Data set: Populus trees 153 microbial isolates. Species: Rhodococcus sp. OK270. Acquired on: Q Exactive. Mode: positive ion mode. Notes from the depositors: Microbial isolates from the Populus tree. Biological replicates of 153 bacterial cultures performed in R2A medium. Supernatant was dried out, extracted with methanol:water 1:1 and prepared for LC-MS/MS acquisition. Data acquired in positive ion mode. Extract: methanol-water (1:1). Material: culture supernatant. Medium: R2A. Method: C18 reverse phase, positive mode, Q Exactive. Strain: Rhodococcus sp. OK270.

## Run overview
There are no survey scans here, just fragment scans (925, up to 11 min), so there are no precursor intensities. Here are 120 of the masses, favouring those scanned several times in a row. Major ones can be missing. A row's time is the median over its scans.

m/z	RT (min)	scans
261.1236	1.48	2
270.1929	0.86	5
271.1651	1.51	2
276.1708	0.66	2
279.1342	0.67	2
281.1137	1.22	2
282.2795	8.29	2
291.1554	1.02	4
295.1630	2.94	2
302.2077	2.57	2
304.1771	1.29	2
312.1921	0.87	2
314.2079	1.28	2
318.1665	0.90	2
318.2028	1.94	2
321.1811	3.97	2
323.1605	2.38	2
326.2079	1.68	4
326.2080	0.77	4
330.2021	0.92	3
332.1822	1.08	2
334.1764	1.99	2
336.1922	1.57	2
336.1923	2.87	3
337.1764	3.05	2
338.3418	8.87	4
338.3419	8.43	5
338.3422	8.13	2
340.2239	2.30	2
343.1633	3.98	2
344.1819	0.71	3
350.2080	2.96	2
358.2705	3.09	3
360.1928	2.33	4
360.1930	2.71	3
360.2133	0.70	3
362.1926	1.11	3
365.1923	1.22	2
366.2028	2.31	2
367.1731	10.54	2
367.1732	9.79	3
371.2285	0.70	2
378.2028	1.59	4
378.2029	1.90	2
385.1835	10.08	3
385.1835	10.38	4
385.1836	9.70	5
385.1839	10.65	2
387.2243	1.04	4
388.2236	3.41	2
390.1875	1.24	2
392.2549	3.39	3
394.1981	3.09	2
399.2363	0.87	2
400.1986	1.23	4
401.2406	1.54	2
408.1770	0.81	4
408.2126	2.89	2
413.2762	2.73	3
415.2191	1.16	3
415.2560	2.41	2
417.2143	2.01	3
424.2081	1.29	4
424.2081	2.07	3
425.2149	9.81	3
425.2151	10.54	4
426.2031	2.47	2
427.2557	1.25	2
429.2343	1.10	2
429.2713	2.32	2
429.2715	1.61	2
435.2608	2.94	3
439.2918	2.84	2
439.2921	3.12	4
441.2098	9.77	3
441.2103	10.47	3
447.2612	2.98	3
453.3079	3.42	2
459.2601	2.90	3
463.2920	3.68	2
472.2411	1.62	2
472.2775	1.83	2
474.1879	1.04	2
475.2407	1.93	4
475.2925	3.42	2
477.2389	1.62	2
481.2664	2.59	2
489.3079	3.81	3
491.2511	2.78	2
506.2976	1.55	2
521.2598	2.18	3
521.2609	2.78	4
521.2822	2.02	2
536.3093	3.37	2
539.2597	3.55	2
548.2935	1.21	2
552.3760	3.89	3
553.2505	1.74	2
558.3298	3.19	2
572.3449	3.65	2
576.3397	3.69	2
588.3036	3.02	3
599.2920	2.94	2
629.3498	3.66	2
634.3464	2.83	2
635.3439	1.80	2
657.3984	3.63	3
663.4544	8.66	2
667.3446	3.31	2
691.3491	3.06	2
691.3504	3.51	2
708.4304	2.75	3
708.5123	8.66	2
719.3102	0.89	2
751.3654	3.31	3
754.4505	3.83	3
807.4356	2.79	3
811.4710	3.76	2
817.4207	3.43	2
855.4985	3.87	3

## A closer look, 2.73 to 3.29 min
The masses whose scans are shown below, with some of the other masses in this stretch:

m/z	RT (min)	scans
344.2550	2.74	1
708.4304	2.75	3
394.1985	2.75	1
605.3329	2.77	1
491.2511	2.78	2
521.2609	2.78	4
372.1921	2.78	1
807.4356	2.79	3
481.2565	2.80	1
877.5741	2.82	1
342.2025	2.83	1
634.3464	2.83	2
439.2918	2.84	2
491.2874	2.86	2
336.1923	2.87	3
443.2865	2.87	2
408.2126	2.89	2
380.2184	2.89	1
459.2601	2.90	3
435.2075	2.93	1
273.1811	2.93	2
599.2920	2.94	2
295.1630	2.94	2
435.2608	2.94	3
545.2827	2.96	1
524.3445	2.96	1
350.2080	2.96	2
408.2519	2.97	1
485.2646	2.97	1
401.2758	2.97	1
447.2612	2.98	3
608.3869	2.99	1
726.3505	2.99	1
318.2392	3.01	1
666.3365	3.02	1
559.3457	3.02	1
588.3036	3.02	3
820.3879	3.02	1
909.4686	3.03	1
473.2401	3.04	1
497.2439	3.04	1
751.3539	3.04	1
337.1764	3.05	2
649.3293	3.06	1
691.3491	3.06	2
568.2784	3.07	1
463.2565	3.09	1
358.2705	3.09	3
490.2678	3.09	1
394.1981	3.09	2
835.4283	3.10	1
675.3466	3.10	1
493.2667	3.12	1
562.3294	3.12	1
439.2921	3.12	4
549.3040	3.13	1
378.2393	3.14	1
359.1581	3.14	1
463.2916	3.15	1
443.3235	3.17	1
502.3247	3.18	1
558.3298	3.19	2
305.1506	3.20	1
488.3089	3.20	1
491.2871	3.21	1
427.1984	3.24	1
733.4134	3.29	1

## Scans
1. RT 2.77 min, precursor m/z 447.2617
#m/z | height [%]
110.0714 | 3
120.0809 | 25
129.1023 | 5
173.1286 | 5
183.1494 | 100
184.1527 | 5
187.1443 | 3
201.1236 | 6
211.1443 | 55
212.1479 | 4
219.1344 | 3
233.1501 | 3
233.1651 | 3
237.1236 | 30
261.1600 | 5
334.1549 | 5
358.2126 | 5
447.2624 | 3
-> Ion formula probably C23H35N4O5+. This scan alone may not settle the call. Confidence 0.65.
Assigned peaks: 173.1286: C8H17N2O2+; 183.1494: C10H19N2O+; 201.1236: C9H17N2O3+; 211.1443: C11H19N2O2+; 237.1236: C12H17N2O3+; 261.1600: C15H21N2O2+; 334.1549: C20H20N3O2+; 358.2126: C20H28N3O3+ (C3H7NO2 lost); 447.2624: precursor

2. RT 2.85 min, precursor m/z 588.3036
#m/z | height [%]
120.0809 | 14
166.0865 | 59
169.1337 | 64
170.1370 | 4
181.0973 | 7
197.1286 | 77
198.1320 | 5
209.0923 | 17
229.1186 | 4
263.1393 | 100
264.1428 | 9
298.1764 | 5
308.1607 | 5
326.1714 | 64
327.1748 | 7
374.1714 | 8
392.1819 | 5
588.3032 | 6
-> Likely CC(C)C(NC(=O)C1CCCN1)C(=O)NC(CCC(=O)O)C(=O)N1CCCC1C(=O)NC(Cc1ccccc1)C(=O)O or a close isomer (C29H41N5O8, [M+H]+). Confidence 0.80.
Assigned peaks: 166.0865: C9H12NO2+; 169.1337: C9H17N2O+; 181.0973: C9H13N2O2+; 197.1286: C10H17N2O2+; 209.0923: C10H13N2O3+; 263.1393: C14H19N2O3+; 298.1764: C14H24N3O4+; 308.1607: C15H22N3O4+; 326.1714: C15H24N3O5+; 374.1714: C19H24N3O5+; 392.1819: C19H26N3O6+; 588.3032: precursor

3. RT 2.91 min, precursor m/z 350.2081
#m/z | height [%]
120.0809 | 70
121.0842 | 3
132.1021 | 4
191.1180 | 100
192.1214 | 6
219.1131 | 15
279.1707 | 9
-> [M+H]+ of C18H27N3O4; a weak lead is Ala-Phe-Leu, CC(C)CC(NC(=O)C(Cc1ccccc1)NC(=O)C(C)N)C(=O)O or something close to it. Confidence 0.51.
Structure candidates for C18H27N3O4 [M+H]+, most likely first: Ala-Phe-Leu, CC(C)CC(NC(=O)C(Cc1ccccc1)NC(=O)C(C)N)C(=O)O (0.11); Ala-Phe-Ile, CCC(C)C(NC(=O)C(Cc1ccccc1)NC(=O)C(C)N)C(=O)O (0.06); other (0.83)
Assigned peaks: 132.1021: C6H14NO2+; 191.1180: C11H15N2O+; 219.1131: C12H15N2O2+; 279.1707: C15H23N2O3+ (C3H5NO lost)

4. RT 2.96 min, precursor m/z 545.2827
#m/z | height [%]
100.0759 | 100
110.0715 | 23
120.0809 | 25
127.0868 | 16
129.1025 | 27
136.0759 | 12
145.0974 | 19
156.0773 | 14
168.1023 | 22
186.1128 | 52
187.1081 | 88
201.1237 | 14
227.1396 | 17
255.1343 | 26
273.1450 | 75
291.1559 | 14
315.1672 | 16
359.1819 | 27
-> Possibly a dimer of the ion at 273.1450. Low-mass fragments fit 168.1023 C9H14NO2+, 145.0974 C6H13N2O2+, 127.0868 C6H11N2O+, 110.0715 C5H8N3+, 100.0759 C5H10NO+. Candidate ion formulas, none certain: C24H41N4O10+, score 0.14. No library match.

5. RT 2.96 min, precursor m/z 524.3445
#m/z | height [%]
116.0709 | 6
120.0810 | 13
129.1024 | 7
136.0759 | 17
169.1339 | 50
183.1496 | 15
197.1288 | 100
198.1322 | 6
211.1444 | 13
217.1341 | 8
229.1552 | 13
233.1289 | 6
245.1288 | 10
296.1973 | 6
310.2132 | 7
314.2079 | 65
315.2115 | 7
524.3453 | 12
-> [M+H]+ of C26H45N5O6; a weak lead is CC(C)CC(NC(=O)C(N)C(C)C)C(=O)N1CCCC1C(=O)NC(C(=O)N1CCCC1C(=O)O)C(C)C or something close to it. Confidence 0.52. Likely class: Polypeptides. This scan alone may not settle the call.
Structure candidates for C26H45N5O6 [M+H]+, most likely first: CC(C)CC(NC(=O)C(N)C(C)C)C(=O)N1CCCC1C(=O)NC(C(=O)N1CCCC1C(=O)O)C(C)C (0.36); CCC(C)C(NC(=O)C(N)C(C)C)C(=O)N1CCCC1C(=O)NC(C(=O)N1CCCC1C(=O)O)C(C)C (in silico) (0.04); other (0.60)
Assigned peaks: 116.0709: C5H10NO2+; 169.1339: C9H17N2O+; 183.1496: C10H19N2O+; 197.1288: C10H17N2O2+; 211.1444: C11H19N2O2+; 217.1341: C13H17N2O+; 229.1552: C11H21N2O3+; 233.1289: C13H17N2O2+; 245.1288: C14H17N2O2+; 296.1973: C15H26N3O3+; 310.2132: C16H28N3O3+; 314.2079: C15H28N3O4+; 524.3453: precursor

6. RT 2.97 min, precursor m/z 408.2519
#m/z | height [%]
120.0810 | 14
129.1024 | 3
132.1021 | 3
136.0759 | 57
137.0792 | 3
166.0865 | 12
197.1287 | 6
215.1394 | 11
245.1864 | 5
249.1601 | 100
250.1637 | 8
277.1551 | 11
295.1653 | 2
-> C21H34N3O5+; most likely C21H33N3O5 as [M+H]+. No structure assigned. Confidence 0.98.
Structure candidates for C21H33N3O5 [M+H]+, most likely first: Tyr-Leu-Leu, CC(C)CC(NC(=O)C(CC(C)C)NC(=O)C(N)Cc1ccc(O)cc1)C(=O)O (0.07); Neurotensin 11-13, CCC(C)C(NC(=O)C(N)Cc1ccc(O)cc1)C(=O)NC(CC(C)C)C(=O)O (0.04); other (0.89)
Assigned peaks: 166.0865: C9H12NO2+; 197.1287: C10H17N2O2+; 215.1394: C10H19N2O3+; 245.1864: C12H25N2O3+; 249.1601: C14H21N2O2+; 277.1551: C15H21N2O3+

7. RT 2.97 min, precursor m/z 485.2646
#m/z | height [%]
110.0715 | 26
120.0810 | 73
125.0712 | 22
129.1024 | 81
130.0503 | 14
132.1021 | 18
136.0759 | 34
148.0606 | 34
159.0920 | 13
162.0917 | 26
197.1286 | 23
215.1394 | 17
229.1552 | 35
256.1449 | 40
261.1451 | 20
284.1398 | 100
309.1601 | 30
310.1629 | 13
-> Low-mass fragments fit 159.0920 C10H11N2+, 148.0606 C5H10NO4+, 132.1021 C6H14NO2+, 130.0503 C5H8NO3+, 125.0712 C6H9N2O+, 110.0715 C5H8N3+. Formula: undetermined. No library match.

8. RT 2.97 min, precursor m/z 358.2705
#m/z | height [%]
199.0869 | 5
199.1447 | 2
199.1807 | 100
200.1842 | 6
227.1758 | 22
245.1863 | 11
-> C18H36N3O4+; most likely C18H35N3O4 as [M+H]+. No structure assigned. Confidence 0.99.
Structure candidates for C18H35N3O4 [M+H]+, most likely first: Leu-leu-leu, CC(C)CC(N)C(=O)NC(CC(C)C)C(=O)NC(CC(C)C)C(=O)O (0.17); Ile-Ile-Ile, CCC(C)C(N)C(=O)NC(C(=O)NC(C(=O)O)C(C)CC)C(C)CC (0.03); other (0.80)
Assigned peaks: 199.1807: C11H23N2O+; 227.1758: C12H23N2O2+; 245.1863: C12H25N2O3+

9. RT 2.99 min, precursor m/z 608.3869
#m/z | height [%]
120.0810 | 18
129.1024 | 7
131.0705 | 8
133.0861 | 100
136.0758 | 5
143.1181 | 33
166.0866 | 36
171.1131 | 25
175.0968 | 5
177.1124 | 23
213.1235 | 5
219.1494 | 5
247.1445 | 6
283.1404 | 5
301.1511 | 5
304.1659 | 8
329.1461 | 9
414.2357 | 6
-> Ion formula probably C26H58NO14+. This scan alone may not settle the call. Confidence 0.88.
Assigned peaks: 131.0705: C6H11O3+; 133.0861: C6H13O3+; 166.0866: C9H12NO2+; 175.0968: C8H15O4+; 177.1124: C8H17O4+

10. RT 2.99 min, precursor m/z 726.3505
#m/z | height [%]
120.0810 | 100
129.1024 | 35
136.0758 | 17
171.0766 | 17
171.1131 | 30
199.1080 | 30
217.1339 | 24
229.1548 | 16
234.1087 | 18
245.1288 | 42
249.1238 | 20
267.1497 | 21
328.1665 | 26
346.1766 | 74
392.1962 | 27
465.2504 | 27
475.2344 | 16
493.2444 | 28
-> Low-mass fragments fit 171.1131 C8H15N2O2+, 171.0766 C7H11N2O3+. Formula: undetermined. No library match.

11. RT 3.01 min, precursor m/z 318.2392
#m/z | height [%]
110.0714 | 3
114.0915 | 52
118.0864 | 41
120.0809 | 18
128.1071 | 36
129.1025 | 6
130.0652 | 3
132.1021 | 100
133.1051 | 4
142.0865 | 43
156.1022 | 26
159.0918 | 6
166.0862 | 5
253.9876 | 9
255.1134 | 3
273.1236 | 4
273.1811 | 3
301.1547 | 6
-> C15H32N3O4+; most likely C15H28N2O4 as [M+NH4]+. No structure assigned. This scan alone may not settle the call. Confidence 0.84.
Assigned peaks: 114.0915: C6H12NO+; 118.0864: C5H12NO2+; 128.1071: C7H14NO+; 132.1021: C6H14NO2+; 142.0865: C7H12NO2+; 156.1022: C8H14NO2+; 159.0918: C10H11N2+; 166.0862: C9H12NO2+

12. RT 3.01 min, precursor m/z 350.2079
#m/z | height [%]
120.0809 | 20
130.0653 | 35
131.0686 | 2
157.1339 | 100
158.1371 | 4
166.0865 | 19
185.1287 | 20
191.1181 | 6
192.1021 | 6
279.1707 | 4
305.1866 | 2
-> [M+H]+ of C18H27N3O4; a weak lead is Ala-Leu-Phe, CC(C)CC(NC(=O)C(C)N)C(=O)NC(Cc1ccccc1)C(=O)O or something close to it. Confidence 0.50. Likely class: Polypeptides.
Assigned peaks: 130.0653: C9H8N+; 157.1339: C8H17N2O+; 166.0865: C9H12NO2+; 185.1287: C9H17N2O2+; 191.1181: C11H15N2O+; 192.1021: C11H14NO2+; 279.1707: C15H23N2O3+ (C3H5NO lost)

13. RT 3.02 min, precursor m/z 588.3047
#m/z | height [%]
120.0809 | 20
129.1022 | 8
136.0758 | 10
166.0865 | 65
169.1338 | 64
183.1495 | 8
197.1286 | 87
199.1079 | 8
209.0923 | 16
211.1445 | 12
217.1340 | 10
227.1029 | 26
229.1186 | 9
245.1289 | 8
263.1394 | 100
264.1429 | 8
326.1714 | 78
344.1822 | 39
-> Likely CC(C)C(NC(=O)C1CCCN1)C(=O)NC(CCC(=O)O)C(=O)N1CCCC1C(=O)NC(Cc1ccccc1)C(=O)O or a close isomer (C29H41N5O8, [M+H]+). Confidence 0.78. Likely class: Polypeptides.
Assigned peaks: 166.0865: C9H12NO2+; 169.1338: C9H17N2O+; 183.1495: C10H19N2O+; 197.1286: C10H17N2O2+; 199.1079: C9H15N2O3+; 209.0923: C10H13N2O3+; 211.1445: C11H19N2O2+; 217.1340: C13H17N2O+; 227.1029: C10H15N2O4+; 229.1186: C10H17N2O4+; 245.1289: C14H17N2O2+; 263.1394: C14H19N2O3+; 326.1714: C15H24N3O5+; 344.1822: C15H26N3O6+

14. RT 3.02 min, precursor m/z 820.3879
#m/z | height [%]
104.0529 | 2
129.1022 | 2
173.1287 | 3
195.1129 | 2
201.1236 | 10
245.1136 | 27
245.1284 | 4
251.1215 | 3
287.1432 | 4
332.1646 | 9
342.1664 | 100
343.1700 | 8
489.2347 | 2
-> Ion formula probably C38H58N7O11S+. Confidence 0.72.
Assigned peaks: 201.1236: C9H17N2O3+; 245.1136: C10H17N2O5+; 245.1284: C14H17N2O2+

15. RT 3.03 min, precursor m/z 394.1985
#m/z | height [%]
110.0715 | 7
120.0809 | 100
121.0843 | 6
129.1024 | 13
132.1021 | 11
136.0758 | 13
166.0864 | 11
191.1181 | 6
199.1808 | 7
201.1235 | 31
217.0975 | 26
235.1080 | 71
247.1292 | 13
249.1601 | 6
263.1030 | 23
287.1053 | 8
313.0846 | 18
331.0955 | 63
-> [M+H]+ of C19H27N3O6; a weak lead is Leu-Asp-Phe, CC(C)CC(N)C(=O)NC(CC(=O)O)C(=O)NC(Cc1ccccc1)C(=O)O or something close to it. Confidence 0.51.
Assigned peaks: 110.0715: C5H8N3+; 132.1021: C6H14NO2+; 166.0864: C9H12NO2+; 191.1181: C11H15N2O+; 199.1808: C11H23N2O+; 201.1235: C9H17N2O3+; 217.0975: C12H13N2O2+; 235.1080: C12H15N2O3+; 247.1292: C10H19N2O5+; 249.1601: C14H21N2O2+; 263.1030: C13H15N2O4+

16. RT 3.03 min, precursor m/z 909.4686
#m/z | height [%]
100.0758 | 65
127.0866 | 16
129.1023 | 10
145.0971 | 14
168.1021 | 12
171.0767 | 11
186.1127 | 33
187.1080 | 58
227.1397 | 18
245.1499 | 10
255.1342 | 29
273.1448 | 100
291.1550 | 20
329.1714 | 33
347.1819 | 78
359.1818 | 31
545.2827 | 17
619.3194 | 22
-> Low-mass fragments fit 171.0767 C7H11N2O3+, 145.0971 C6H13N2O2+, 127.0866 C6H11N2O+, 100.0758 C5H10NO+. Formula: undetermined. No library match.

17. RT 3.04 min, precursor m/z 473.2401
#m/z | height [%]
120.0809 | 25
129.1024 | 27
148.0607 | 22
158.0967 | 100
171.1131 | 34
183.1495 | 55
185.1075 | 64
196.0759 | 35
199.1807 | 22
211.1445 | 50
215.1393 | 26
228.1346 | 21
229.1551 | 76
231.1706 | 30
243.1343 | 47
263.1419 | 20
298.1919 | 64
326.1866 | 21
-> C24H33N4O6+; most likely C24H32N4O6 as [M+H]+. No structure assigned. This scan alone may not settle the call. Confidence 0.90.
Assigned peaks: 148.0607: C5H10NO4+; 158.0967: C11H12N+; 171.1131: C8H15N2O2+; 183.1495: C10H19N2O+; 185.1075: C12H13N2+; 196.0759: C13H10NO+; 199.1807: C11H23N2O+; 211.1445: C11H19N2O2+; 215.1393: C10H19N2O3+; 228.1346: C10H18N3O3+; 229.1551: C11H21N2O3+; 231.1706: C11H23N2O3+; 243.1343: C11H19N2O4+; 263.1419: C17H17N3+•; 298.1919: C18H24N3O+; 326.1866: C19H24N3O2+

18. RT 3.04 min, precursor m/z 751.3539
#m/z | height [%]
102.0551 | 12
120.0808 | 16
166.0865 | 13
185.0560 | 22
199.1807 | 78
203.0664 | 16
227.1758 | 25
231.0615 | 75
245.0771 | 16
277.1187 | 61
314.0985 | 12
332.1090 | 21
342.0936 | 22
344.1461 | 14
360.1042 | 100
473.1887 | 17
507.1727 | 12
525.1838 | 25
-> C34H51N6O13+; most likely C34H50N6O13 as [M+H]+. No structure assigned. Confidence 0.90. Likely class: Carboxylic acids and derivatives.
Assigned peaks: 102.0551: C4H8NO2+; 166.0865: C9H12NO2+; 185.0560: C7H9N2O4+; 199.1807: C11H23N2O+; 203.0664: C7H11N2O5+; 227.1758: C12H23N2O2+; 231.0615: C8H11N2O6+; 245.0771: C9H13N2O6+; 277.1187: C14H17N2O4+; 314.0985: C12H16N3O7+; 332.1090: C12H18N3O8+; 342.0936: C13H16N3O8+; 344.1461: C14H22N3O7+; 360.1042: C13H18N3O9+; 473.1887: C19H29N4O10+; 507.1727: C22H27N4O10+; 525.1838: C22H29N4O11+

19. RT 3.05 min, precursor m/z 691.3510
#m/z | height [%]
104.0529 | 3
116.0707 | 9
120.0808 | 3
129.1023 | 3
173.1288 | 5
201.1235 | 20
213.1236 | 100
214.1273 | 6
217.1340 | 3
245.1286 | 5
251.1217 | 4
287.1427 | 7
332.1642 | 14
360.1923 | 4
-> Ion formula probably C33H51N6O8S+. Confidence 0.89. Likely class: Polypeptides.
Assigned peaks: 116.0707: C5H10NO2+; 173.1288: C8H17N2O2+; 201.1235: C9H17N2O3+; 213.1236: C10H17N2O3+; 245.1286: C14H17N2O2+

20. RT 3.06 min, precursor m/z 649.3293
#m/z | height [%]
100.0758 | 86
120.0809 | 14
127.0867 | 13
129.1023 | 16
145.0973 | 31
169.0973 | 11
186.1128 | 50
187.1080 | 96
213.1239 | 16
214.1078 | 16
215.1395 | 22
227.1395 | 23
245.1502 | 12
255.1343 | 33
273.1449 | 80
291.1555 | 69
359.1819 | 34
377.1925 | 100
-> Low-mass fragments fit 169.0973 C8H13N2O2+, 145.0973 C6H13N2O2+, 127.0867 C6H11N2O+, 100.0758 C5H10NO+. Candidate ion formulas, none certain: C28H49N4O13+, score 0.11. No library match.

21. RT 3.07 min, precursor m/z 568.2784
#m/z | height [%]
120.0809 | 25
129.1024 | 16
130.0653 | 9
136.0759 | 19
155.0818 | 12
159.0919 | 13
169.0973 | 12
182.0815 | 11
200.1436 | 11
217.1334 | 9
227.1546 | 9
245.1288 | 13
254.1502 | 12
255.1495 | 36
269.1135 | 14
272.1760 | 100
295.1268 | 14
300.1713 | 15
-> Low-mass fragments fit 169.0973 C8H13N2O2+, 159.0919 C10H11N2+, 155.0818 C7H11N2O2+, 130.0653 C9H8N+. Formula: undetermined. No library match.

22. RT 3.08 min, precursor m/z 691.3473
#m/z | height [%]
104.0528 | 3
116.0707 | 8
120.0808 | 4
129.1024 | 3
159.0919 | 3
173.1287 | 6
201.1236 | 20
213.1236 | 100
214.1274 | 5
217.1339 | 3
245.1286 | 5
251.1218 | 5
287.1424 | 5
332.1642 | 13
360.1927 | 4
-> Ion formula probably C33H51N6O8S+. Confidence 0.89. Likely class: Polypeptides.
Assigned peaks: 116.0707: C5H10NO2+; 173.1287: C8H17N2O2+; 201.1236: C9H17N2O3+; 213.1236: C10H17N2O3+; 245.1286: C14H17N2O2+; 251.1218: C13H19N2OS+

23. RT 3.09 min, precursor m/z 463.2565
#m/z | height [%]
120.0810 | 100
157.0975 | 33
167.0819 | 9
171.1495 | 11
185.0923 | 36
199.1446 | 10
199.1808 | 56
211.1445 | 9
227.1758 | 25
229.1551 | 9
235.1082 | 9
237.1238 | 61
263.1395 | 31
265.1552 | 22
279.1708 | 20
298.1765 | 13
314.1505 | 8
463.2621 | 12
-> Ion formula probably C23H35N4O6+. This scan alone may not settle the call. Confidence 0.63.
Assigned peaks: 157.0975: C7H13N2O2+; 167.0819: C8H11N2O2+; 171.1495: C9H19N2O+; 185.0923: C8H13N2O3+; 199.1446: C10H19N2O2+; 199.1808: C11H23N2O+; 211.1445: C11H19N2O2+; 227.1758: C12H23N2O2+; 229.1551: C11H21N2O3+; 235.1082: C12H15N2O3+; 237.1238: C12H17N2O3+; 263.1395: C14H19N2O3+; 265.1552: C14H21N2O3+; 279.1708: C15H23N2O3+; 298.1765: C14H24N3O4+; 314.1505: C17H20N3O3+

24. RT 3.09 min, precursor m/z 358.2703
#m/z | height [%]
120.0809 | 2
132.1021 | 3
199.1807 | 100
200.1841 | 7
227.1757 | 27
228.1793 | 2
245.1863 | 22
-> C18H36N3O4+; most likely C18H35N3O4 as [M+H]+. No structure assigned. Confidence 0.99.
Structure candidates for C18H35N3O4 [M+H]+, most likely first: Leu-leu-leu, CC(C)CC(N)C(=O)NC(CC(C)C)C(=O)NC(CC(C)C)C(=O)O (0.17); Ile-Ile-Ile, CCC(C)C(N)C(=O)NC(C(=O)NC(C(=O)O)C(C)CC)C(C)CC (0.03); other (0.80)
Assigned peaks: 199.1807: C11H23N2O+; 227.1757: C12H23N2O2+; 245.1863: C12H25N2O3+

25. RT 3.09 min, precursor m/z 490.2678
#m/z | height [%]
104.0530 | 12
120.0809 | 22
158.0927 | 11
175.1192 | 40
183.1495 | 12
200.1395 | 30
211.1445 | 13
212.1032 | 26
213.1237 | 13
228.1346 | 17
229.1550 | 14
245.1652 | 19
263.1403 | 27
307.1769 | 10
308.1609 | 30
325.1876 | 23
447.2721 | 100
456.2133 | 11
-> Ion formula probably C24H36N5O6+. This scan alone may not settle the call. Confidence 0.84.
Assigned peaks: 158.0927: C6H12N3O2+; 175.1192: C6H15N4O2+; 183.1495: C10H19N2O+; 200.1395: C9H18N3O2+; 211.1445: C11H19N2O2+; 212.1032: C9H14N3O3+; 213.1237: C10H17N2O3+; 228.1346: C10H18N3O3+; 229.1550: C11H21N2O3+; 245.1652: C15H21N2O+; 263.1403: C14H19N2O3+; 307.1769: C15H23N4O3+; 308.1609: C15H22N3O4+; 325.1876: C15H25N4O4+

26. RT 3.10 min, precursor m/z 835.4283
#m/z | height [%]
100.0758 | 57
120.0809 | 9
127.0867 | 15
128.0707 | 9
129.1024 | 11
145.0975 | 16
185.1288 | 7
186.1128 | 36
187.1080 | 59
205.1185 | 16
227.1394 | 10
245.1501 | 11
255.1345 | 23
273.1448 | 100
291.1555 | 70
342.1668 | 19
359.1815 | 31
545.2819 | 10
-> Low-mass fragments fit 145.0975 C6H13N2O2+, 128.0707 C6H10NO2+, 127.0867 C6H11N2O+, 100.0758 C5H10NO+. Formula: undetermined. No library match.

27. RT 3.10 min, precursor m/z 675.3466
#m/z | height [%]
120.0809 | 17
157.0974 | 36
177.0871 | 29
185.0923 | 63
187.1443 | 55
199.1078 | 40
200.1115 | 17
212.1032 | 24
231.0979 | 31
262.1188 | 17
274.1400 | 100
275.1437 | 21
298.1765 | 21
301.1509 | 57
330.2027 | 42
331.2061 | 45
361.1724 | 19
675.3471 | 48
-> Low-mass fragments fit 157.0974 C7H13N2O2+. Formula: undetermined. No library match.

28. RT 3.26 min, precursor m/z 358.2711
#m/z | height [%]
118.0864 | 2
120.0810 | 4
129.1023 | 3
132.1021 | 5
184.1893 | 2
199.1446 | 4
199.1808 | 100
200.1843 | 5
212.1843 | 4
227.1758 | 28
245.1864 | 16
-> C18H36N3O4+; most likely C18H35N3O4 as [M+H]+. No structure assigned. Confidence 0.98.
Structure candidates for C18H35N3O4 [M+H]+, most likely first: Leu-leu-leu, CC(C)CC(N)C(=O)NC(CC(C)C)C(=O)NC(CC(C)C)C(=O)O (0.17); Ile-Ile-Ile, CCC(C)C(N)C(=O)NC(C(=O)NC(C(=O)O)C(C)CC)C(C)CC (0.03); other (0.80)
Assigned peaks: 132.1021: C6H14NO2+; 199.1446: C10H19N2O2+; 199.1808: C11H23N2O+; 227.1758: C12H23N2O2+; 245.1864: C12H25N2O3+

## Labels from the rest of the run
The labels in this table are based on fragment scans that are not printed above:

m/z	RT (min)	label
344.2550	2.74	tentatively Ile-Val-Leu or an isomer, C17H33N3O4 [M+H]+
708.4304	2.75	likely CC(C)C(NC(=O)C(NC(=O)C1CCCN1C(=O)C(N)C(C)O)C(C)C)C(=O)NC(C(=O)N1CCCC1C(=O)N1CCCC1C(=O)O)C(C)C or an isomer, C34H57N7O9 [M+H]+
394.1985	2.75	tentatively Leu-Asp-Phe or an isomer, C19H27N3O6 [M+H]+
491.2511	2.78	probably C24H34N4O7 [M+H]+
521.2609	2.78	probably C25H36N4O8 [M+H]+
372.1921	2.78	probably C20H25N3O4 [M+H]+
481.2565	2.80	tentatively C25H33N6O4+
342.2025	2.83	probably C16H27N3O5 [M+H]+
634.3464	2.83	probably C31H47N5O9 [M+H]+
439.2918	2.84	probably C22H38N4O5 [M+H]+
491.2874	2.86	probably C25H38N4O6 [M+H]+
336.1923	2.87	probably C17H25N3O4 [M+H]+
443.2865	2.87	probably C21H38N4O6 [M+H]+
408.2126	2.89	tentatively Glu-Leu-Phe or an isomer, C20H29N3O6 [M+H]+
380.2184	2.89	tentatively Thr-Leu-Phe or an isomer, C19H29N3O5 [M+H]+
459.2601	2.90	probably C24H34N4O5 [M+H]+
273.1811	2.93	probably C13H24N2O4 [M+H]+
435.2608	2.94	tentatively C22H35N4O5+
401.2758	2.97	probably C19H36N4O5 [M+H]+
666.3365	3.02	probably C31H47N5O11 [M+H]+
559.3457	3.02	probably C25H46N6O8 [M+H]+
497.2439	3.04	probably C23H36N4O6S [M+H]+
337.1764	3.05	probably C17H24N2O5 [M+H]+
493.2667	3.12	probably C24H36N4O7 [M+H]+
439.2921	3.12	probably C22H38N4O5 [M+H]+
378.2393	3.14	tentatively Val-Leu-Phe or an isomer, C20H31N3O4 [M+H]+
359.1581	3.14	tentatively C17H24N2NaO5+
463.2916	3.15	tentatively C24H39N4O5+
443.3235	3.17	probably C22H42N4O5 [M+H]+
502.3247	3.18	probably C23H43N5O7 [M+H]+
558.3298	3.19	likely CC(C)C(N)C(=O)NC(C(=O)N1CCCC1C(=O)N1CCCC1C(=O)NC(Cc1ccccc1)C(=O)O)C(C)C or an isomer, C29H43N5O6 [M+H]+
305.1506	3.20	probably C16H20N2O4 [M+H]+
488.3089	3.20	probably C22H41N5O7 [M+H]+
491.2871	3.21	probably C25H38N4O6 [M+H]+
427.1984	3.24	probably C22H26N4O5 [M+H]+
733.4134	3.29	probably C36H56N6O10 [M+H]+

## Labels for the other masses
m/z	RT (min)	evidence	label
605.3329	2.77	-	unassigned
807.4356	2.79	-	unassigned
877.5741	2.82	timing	probably [2M+H]+ of the molecule that gives 439.2918 (C22H38N4O5)
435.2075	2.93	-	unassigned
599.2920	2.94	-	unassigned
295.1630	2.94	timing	probably [M+Na]+ of the molecule that gives 273.1811 (C13H24N2O4)
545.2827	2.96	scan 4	unassigned
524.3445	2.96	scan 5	tentatively CC(C)CC(NC(=O)C(N)C(C)C)C(=O)N1CCCC1C(=O)NC(C(=O)N1CCCC1C(=O)O)C(C)C or an isomer, C26H45N5O6 [M+H]+
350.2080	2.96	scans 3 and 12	tentatively Ala-Phe-Leu or an isomer, C18H27N3O4 [M+H]+
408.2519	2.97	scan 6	probably C21H33N3O5 [M+H]+
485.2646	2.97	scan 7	unassigned
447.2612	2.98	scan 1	tentatively C23H35N4O5+
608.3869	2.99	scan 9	tentatively C26H58NO14+
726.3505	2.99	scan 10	unassigned
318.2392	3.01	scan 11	probably C15H28N2O4 [M+NH4]+
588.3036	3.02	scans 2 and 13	likely CC(C)C(NC(=O)C1CCCN1)C(=O)NC(CCC(=O)O)C(=O)N1CCCC1C(=O)NC(Cc1ccccc1)C(=O)O or an isomer, C29H41N5O8 [M+H]+
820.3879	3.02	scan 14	tentatively C38H58N7O11S+
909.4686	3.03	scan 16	unassigned
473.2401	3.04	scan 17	probably C24H32N4O6 [M+H]+
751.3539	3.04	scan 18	probably C34H50N6O13 [M+H]+
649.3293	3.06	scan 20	unassigned
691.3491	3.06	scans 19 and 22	tentatively C33H51N6O8S+
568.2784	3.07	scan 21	unassigned
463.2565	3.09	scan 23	tentatively C23H35N4O6+
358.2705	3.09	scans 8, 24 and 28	probably C18H35N3O4 [M+H]+
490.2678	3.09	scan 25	tentatively C24H36N5O6+
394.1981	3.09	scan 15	tentatively Leu-Asp-Phe or an isomer, C19H27N3O6 [M+H]+
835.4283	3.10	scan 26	unassigned
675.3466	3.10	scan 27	unassigned
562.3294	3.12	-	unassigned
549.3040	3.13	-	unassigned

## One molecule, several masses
- At 2.84 min, 2 masses probably come from one molecule, C22H38N4O5: 439.2918 [M+H]+ and 877.5741 [2M+H]+.
- At 2.93 min, 2 masses probably come from one molecule, C13H24N2O4: 273.1811 [M+H]+ and 295.1630 [M+Na]+.